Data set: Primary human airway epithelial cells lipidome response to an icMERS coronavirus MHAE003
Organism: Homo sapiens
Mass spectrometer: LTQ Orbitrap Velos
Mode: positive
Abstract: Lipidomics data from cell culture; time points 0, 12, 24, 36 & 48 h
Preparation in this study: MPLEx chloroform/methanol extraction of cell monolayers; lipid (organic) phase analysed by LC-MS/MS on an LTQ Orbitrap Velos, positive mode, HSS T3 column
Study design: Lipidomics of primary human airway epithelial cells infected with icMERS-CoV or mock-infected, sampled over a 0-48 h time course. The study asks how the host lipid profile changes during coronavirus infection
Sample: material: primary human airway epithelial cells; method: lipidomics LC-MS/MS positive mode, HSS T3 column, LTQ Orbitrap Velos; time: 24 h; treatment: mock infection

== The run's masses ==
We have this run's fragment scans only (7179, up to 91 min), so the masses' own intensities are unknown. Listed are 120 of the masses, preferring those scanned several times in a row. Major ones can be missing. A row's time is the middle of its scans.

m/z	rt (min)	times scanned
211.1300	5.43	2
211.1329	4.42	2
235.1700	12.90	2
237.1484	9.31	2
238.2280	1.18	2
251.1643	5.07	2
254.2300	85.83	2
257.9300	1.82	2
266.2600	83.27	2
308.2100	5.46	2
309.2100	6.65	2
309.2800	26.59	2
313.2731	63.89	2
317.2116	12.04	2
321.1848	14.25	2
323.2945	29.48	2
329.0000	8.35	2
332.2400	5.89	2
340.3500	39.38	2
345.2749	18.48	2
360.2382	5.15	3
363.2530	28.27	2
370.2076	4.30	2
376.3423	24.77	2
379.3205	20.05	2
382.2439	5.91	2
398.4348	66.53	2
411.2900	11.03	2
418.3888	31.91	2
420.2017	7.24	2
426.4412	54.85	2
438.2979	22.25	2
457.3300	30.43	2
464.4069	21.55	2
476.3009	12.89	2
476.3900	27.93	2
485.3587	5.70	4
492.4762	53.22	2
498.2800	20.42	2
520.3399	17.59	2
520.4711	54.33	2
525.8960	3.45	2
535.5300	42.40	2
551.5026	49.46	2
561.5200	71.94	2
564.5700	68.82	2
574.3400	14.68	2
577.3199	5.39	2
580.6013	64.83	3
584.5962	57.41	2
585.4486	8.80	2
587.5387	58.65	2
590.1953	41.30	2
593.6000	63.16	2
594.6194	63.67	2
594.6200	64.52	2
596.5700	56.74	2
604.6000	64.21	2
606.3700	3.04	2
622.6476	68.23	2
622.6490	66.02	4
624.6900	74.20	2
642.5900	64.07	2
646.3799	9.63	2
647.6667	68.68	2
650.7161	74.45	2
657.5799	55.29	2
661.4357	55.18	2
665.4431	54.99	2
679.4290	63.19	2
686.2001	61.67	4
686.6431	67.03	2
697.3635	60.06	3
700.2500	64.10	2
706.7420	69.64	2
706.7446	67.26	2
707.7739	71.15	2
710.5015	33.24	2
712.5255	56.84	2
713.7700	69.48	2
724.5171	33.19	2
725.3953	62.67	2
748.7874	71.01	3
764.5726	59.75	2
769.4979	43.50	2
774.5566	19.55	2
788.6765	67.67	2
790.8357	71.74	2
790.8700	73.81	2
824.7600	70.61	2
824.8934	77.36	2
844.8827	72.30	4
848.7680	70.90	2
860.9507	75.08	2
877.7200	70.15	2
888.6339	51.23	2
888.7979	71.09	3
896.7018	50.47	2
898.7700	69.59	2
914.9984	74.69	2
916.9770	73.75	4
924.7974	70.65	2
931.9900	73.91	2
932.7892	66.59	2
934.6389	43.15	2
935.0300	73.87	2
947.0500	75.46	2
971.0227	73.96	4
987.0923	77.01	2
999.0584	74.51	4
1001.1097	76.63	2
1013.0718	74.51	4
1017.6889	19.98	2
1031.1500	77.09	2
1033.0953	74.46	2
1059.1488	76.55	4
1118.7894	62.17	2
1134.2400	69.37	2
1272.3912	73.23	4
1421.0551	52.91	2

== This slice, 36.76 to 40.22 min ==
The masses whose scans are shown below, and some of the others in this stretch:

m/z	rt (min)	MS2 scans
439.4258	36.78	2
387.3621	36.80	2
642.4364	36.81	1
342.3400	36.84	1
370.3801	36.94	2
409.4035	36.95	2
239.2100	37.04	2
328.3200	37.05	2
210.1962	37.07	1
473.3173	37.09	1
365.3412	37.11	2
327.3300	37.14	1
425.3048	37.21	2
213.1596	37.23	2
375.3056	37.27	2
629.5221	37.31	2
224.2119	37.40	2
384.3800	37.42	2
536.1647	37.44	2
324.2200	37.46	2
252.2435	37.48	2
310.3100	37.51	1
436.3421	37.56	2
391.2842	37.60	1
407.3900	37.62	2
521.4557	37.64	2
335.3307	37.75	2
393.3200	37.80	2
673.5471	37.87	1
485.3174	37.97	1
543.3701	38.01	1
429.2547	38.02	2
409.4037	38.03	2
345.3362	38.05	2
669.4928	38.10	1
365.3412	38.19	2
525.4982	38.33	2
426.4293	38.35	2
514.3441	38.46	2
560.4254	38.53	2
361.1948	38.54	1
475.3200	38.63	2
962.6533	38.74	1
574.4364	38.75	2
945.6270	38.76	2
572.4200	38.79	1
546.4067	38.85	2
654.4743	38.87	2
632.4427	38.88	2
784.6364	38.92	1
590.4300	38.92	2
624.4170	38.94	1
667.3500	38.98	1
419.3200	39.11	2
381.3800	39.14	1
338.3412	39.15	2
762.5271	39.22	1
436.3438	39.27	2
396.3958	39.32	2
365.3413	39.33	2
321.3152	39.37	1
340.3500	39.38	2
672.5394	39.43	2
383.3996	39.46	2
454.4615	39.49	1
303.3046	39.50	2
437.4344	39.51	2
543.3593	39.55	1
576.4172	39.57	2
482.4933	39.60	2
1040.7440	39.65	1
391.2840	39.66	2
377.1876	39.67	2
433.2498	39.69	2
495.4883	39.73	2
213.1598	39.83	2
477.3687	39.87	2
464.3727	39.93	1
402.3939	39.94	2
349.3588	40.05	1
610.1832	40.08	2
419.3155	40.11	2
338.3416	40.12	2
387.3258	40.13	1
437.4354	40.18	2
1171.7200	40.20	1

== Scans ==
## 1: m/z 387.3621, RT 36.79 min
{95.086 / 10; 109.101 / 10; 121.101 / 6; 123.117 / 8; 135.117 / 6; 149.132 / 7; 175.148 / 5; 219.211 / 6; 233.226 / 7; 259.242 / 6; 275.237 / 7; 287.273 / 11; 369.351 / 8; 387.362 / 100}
The ion is C27H47O+. Likely class: Steroids and steroid derivatives.
Peak formulas, by exact mass:
- 95.086 C7H11+
- 109.101 C8H13+
- 121.101 C9H13+
- 123.117 C9H15+
- 135.117 C10H15+
- 149.132 C11H17+
- 175.148 C13H19+
- 219.211 C16H27+
- 233.226 C17H29+
- 259.242 C19H31+
- 275.237 C19H31O+
- 287.273 C21H35+
- 369.351 C27H45+
- 387.362 C27H47O+ precursor

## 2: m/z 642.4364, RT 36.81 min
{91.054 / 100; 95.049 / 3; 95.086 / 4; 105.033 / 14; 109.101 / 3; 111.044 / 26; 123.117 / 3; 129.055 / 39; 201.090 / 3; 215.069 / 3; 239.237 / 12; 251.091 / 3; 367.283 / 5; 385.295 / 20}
C38H60NO7+; most likely C38H56O7 as [M+NH4]+. No structure assigned.
Peak formulas, by exact mass:
- 91.054 C7H7+
- 105.033 C7H5O+
- 111.044 C6H7O2+
- 129.055 C6H9O3+
- 239.237 C16H31O+
- 367.283 C22H39O4+
- 385.295 C22H41O5+

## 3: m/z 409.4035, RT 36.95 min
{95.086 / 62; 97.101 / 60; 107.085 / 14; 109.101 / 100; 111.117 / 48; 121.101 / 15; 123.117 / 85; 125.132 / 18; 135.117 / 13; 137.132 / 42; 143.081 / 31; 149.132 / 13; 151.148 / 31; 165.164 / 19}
C27H53O2+; most likely C27H52O2 as [M+H]+. No structure assigned.
Peak formulas, by exact mass:
- 95.086 C7H11+
- 97.101 C7H13+
- 107.085 C8H11+
- 109.101 C8H13+
- 111.117 C8H15+
- 121.101 C9H13+
- 123.117 C9H15+
- 125.132 C9H17+
- 135.117 C10H15+
- 137.132 C10H17+
- 149.132 C11H17+
- 151.148 C11H19+
- 165.164 C12H21+

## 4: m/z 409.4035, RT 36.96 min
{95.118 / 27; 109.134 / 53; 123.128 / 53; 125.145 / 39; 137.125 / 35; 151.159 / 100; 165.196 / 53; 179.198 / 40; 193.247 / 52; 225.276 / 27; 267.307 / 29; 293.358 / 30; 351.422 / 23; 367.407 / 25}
The ion is C27H53O2+. A better scan would help confirm this. Some main peaks are unassigned, so the spectrum may be mixed.

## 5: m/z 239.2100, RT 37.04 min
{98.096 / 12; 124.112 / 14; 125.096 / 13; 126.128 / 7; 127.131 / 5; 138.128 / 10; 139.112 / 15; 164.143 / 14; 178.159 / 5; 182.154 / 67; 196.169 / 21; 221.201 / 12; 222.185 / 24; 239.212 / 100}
The ion is C14H27N2O+.
Peak formulas, by exact mass:
- 98.096 C6H12N+
- 124.112 C8H14N+
- 125.096 C8H13O+
- 126.128 C8H16N+
- 138.128 C9H16N+
- 139.112 C9H15O+
- 164.143 C11H18N+
- 178.159 C12H20N+
- 182.154 C11H20NO+
- 196.169 C12H22NO+
- 221.201 C14H25N2+
- 222.185 C14H24NO+
- 239.212 C14H27N2O+ precursor

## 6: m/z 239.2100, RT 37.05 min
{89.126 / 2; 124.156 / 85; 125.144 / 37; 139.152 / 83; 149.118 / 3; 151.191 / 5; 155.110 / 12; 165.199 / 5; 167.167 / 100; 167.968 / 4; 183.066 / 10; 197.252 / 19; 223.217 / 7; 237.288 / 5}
The ion is C14H27N2O+. A better scan would help confirm this. Some main peaks are unassigned, so the spectrum may be mixed.

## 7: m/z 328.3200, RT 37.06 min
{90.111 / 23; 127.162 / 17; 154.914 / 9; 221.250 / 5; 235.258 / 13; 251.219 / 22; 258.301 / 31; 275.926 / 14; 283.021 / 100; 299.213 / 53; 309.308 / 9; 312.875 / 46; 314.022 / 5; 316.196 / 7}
The ion is C20H42NO2+. Some main peaks are unassigned, so the spectrum may be mixed.

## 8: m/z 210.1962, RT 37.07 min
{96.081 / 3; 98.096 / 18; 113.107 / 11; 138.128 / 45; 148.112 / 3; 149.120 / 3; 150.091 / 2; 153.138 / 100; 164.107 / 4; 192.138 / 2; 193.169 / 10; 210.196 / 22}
C12H24N3+; most likely C12H23N3 as [M+H]+. No structure assigned.
Peak formulas, by exact mass:
- 98.096 C6H12N+
- 113.107 C6H13N2+
- 138.128 C9H16N+
- 153.138 C9H17N2+
- 193.169 C12H21N2+
- 210.196 C12H24N3+ precursor

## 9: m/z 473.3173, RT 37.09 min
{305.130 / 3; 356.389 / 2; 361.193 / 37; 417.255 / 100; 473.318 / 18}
C29H46O3P+; most likely C29H45O3P as [M+H]+. No structure assigned. Likely class: Benzene and substituted derivatives.
Peak formulas, by exact mass:
- 361.193 C21H30O3P+
- 417.255 C25H38O3P+
- 473.318 C29H46O3P+ precursor

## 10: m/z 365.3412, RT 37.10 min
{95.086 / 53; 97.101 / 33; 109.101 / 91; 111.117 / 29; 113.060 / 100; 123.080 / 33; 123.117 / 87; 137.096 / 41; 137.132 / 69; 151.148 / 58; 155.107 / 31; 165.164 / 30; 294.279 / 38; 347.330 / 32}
The ion is C24H45O2+.
Peak formulas, by exact mass:
- 95.086 C7H11+
- 97.101 C7H13+
- 109.101 C8H13+
- 111.117 C8H15+
- 113.060 C6H9O2+
- 123.080 C8H11O+
- 123.117 C9H15+
- 137.096 C9H13O+
- 137.132 C10H17+
- 151.148 C11H19+
- 155.107 C9H15O2+
- 165.164 C12H21+
- 347.330 C24H43O+

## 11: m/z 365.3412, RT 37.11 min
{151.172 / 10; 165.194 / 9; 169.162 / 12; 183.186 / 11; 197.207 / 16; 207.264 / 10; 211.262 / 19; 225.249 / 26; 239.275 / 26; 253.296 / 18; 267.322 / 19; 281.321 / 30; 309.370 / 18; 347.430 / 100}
The ion is C24H45O2+. A better scan would help confirm this. Some main peaks are unassigned, so the spectrum may be mixed.

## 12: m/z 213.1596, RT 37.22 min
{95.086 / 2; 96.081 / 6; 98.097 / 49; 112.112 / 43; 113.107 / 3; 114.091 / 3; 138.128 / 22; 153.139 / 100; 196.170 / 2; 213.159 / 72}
C11H21N2O2+; most likely C11H20N2O2 as [M+H]+. No structure assigned.
Peak formulas, by exact mass:
- 96.081 C6H10N+
- 98.097 C6H12N+
- 112.112 C7H14N+
- 138.128 C9H16N+
- 153.139 C9H17N2+
- 213.159 C11H21N2O2+ precursor

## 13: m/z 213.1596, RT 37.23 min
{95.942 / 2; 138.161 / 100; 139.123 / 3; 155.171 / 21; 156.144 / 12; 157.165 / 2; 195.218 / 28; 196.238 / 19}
The ion is C11H21N2O2+. A better scan would help confirm this. Some main peaks are unassigned, so the spectrum may be mixed.

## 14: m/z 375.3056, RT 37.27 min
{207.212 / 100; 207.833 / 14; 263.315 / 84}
Ion formula probably C28H39+. A better scan would help confirm this.

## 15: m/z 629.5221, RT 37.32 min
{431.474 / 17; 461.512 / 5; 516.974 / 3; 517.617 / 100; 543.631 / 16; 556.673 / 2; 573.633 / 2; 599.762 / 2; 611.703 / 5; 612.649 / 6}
Likely inorganic or metal-containing ion. A better scan would help confirm this.

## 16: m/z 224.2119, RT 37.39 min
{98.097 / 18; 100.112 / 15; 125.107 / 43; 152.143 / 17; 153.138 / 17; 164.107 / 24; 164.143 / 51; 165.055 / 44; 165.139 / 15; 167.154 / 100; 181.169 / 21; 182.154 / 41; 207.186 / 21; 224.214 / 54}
C13H26N3+; most likely C13H25N3 as [M+H]+. No structure assigned. A better scan would help confirm this.
Peak formulas, by exact mass:
- 98.097 C6H12N+
- 100.112 C6H14N+
- 125.107 C7H13N2+
- 152.143 C10H18N+
- 153.138 C9H17N2+
- 164.143 C11H18N+
- 165.139 C10H17N2+
- 167.154 C10H19N2+
- 181.169 C11H21N2+
- 207.186 C13H23N2+
- 224.214 C13H26N3+ precursor

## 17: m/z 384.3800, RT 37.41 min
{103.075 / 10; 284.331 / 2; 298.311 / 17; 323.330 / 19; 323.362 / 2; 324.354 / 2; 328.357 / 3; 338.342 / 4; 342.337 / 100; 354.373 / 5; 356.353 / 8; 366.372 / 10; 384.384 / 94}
Ion formula probably C24H50NO2+.
Peak formulas, by exact mass:
- 103.075 C5H11O2+
- 298.311 C19H40NO+
- 323.330 C22H43O+
- 338.342 C22H44NO+
- 342.337 C21H44NO2+
- 354.373 C23H48NO+
- 356.353 C22H46NO2+
- 366.372 C24H48NO+
- 384.384 C24H50NO2+ precursor

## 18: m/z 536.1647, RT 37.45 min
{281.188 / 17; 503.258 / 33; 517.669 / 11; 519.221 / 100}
Likely siloxane background ion. A better scan would help confirm this.

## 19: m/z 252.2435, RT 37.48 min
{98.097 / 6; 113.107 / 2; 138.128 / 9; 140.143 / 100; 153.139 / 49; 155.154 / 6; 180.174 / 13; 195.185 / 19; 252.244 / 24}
C15H30N3+; most likely C15H29N3 as [M+H]+. No structure assigned.
Peak formulas, by exact mass:
- 98.097 C6H12N+
- 138.128 C9H16N+
- 140.143 C9H18N+
- 153.139 C9H17N2+
- 155.154 C9H19N2+
- 180.174 C12H22N+
- 195.185 C12H23N2+
- 252.244 C15H30N3+ precursor

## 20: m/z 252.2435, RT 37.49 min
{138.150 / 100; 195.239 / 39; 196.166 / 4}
The ion is C15H30N3+. A better scan would help confirm this. Some main peaks are unassigned, so the spectrum may be mixed.

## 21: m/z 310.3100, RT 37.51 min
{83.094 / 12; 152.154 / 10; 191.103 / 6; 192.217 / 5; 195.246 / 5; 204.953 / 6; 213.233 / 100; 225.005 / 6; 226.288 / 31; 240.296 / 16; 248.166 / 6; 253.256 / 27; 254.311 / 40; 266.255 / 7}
Ion formula probably C20H40NO+. A better scan would help confirm this. Some main peaks are unassigned, so the spectrum may be mixed.

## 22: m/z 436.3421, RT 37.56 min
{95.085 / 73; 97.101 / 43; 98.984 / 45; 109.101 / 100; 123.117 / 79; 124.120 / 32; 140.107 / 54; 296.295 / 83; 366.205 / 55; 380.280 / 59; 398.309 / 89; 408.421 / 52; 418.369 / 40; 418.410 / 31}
The ion is C26H46NO4+.
Peak formulas, by exact mass:
- 95.085 C7H11+
- 97.101 C7H13+
- 109.101 C8H13+
- 123.117 C9H15+
- 140.107 C8H14NO+
- 296.295 C19H38NO+
- 380.280 C22H38NO4+

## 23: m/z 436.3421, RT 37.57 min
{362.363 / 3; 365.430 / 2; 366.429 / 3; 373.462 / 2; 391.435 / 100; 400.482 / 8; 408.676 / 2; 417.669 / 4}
Ion formula probably C26H46NO4+. Some main peaks are unassigned, so the spectrum may be mixed.

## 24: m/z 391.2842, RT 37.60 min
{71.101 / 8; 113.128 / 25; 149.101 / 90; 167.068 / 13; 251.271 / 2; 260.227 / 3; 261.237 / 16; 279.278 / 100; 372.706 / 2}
Ion formula probably C24H39O4+. A better scan would help confirm this. Some main peaks are unassigned, so the spectrum may be mixed.

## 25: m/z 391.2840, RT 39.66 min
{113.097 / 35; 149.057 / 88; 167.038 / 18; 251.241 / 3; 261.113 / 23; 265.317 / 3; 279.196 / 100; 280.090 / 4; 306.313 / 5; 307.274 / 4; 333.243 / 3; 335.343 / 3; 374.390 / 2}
C24H39O4+; most likely C24H38O4 as [M+H]+. No structure assigned. Likely class: Phenol esters.
Peak formulas, by exact mass:
- 113.097 C7H13O+
- 279.196 C17H27O3+

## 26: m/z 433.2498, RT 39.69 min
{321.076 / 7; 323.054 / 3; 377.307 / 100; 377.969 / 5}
Ion formula probably C25H38O4P+. A better scan would help confirm this. Some main peaks are unassigned, so the spectrum may be mixed.

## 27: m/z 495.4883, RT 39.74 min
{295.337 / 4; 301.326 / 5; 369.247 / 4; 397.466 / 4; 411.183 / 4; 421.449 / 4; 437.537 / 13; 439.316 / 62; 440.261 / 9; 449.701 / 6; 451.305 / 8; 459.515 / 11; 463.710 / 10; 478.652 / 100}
The ion is C31H63N2O2+. A better scan would help confirm this.

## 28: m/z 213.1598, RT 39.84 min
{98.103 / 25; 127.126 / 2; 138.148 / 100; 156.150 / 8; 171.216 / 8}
Ion formula probably C11H21N2O2+.

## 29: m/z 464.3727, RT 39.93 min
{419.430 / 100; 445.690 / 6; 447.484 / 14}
Ion formula probably C28H50NO4+. Some main peaks are unassigned, so the spectrum may be mixed.

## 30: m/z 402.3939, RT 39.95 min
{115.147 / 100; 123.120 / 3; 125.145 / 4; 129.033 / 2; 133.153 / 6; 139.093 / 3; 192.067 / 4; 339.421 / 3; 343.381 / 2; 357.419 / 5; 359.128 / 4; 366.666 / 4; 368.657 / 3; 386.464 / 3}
Ion formula probably C24H52NO3+.
Peak formulas, by exact mass:
- 115.147 C8H19+

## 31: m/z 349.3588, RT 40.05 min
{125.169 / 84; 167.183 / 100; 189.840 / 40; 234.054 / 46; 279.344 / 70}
Ion formula probably C23H45N2+. A better scan would help confirm this. Some main peaks are unassigned, so the spectrum may be mixed.

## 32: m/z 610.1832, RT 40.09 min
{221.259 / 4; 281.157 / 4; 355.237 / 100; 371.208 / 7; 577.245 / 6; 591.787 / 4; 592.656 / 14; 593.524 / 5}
Likely siloxane background ion. A better scan would help confirm this.

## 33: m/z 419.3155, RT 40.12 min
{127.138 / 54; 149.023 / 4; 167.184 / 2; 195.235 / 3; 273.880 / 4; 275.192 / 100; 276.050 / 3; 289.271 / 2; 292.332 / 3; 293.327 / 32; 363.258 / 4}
Ion formula probably C26H43O4+. A better scan would help confirm this. Some main peaks are unassigned, so the spectrum may be mixed.

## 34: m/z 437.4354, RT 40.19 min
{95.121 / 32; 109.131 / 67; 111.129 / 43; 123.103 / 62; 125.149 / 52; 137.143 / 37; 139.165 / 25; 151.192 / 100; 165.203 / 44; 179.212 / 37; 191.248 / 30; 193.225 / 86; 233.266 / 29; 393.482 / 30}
The ion is C29H57O2+. A better scan would help confirm this. Some main peaks are unassigned, so the spectrum may be mixed.

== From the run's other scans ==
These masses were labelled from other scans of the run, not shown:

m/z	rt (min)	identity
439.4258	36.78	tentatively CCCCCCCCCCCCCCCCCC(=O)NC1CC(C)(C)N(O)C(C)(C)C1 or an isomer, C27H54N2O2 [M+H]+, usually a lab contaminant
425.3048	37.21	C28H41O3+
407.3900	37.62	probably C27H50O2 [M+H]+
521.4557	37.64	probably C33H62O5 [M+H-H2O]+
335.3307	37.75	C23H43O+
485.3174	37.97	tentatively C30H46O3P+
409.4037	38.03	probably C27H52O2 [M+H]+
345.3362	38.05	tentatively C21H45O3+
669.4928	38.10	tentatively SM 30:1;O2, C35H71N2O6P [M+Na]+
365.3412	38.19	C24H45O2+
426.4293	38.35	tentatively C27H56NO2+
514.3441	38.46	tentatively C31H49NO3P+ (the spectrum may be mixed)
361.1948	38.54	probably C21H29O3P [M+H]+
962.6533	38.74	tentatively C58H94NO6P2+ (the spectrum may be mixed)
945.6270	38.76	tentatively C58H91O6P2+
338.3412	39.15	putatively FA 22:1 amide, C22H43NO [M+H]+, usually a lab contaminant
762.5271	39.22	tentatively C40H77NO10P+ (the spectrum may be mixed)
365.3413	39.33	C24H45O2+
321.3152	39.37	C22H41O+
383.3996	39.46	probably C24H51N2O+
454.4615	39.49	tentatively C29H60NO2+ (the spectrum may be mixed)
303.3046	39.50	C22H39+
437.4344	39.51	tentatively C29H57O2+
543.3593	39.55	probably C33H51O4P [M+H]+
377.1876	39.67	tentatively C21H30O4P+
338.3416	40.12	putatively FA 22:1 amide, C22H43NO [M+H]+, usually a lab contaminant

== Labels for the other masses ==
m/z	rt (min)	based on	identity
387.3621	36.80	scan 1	C27H47O+
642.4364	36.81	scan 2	probably C38H56O7 [M+NH4]+
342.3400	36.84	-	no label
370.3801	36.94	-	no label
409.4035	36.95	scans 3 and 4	probably C27H52O2 [M+H]+
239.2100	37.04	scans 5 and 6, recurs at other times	C14H27N2O+ (perhaps background, or a peak's tail)
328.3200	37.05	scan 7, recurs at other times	probably C20H42NO2+ (the spectrum may be mixed) (perhaps background, or a peak's tail)
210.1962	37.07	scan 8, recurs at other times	probably C12H23N3 [M+H]+ (perhaps background, or a peak's tail)
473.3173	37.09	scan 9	probably C29H45O3P [M+H]+
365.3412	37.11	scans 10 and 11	C24H45O2+
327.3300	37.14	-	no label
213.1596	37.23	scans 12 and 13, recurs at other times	probably C11H20N2O2 [M+H]+ (perhaps background, or a peak's tail)
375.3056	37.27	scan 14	tentatively C28H39+
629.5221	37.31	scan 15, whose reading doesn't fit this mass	no label
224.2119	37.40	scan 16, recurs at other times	probably C13H25N3 [M+H]+ (perhaps background, or a peak's tail)
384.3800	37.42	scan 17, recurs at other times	tentatively C24H50NO2+ (perhaps background, or a peak's tail)
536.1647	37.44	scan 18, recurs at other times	probably a siloxane background ion (perhaps background, or a peak's tail)
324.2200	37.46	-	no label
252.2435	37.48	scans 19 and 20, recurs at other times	probably C15H29N3 [M+H]+ (perhaps background, or a peak's tail)
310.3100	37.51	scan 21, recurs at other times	tentatively C20H40NO+ (the spectrum may be mixed) (perhaps background, or a peak's tail)
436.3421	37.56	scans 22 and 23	C26H46NO4+
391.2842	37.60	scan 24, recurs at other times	tentatively C24H39O4+ (the spectrum may be mixed) (perhaps background, or a peak's tail)
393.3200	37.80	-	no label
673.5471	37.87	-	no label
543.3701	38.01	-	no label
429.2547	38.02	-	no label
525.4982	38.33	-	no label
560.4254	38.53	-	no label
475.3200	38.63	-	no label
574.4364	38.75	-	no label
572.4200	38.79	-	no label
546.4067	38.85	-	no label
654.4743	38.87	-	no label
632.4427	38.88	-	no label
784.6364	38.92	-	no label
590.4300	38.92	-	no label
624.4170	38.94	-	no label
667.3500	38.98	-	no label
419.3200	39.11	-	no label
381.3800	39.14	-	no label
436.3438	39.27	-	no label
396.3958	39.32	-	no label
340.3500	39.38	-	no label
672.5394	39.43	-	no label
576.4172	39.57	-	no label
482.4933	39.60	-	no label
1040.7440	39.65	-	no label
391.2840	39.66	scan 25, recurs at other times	probably C24H38O4 [M+H]+ (perhaps background, or a peak's tail)
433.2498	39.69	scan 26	tentatively C25H38O4P+ (the spectrum may be mixed)
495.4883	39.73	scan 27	probably C31H63N2O2+
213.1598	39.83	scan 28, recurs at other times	tentatively C11H21N2O2+ (perhaps background, or a peak's tail)
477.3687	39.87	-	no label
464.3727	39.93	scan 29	tentatively C28H50NO4+ (the spectrum may be mixed)
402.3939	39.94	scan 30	tentatively C24H52NO3+
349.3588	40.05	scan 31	tentatively C23H45N2+ (the spectrum may be mixed)
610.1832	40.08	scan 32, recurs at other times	probably a siloxane background ion (perhaps background, or a peak's tail)
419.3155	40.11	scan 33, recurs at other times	tentatively C26H43O4+ (the spectrum may be mixed) (perhaps background, or a peak's tail)
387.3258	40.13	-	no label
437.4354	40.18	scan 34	probably C29H57O2+ (the spectrum may be mixed)
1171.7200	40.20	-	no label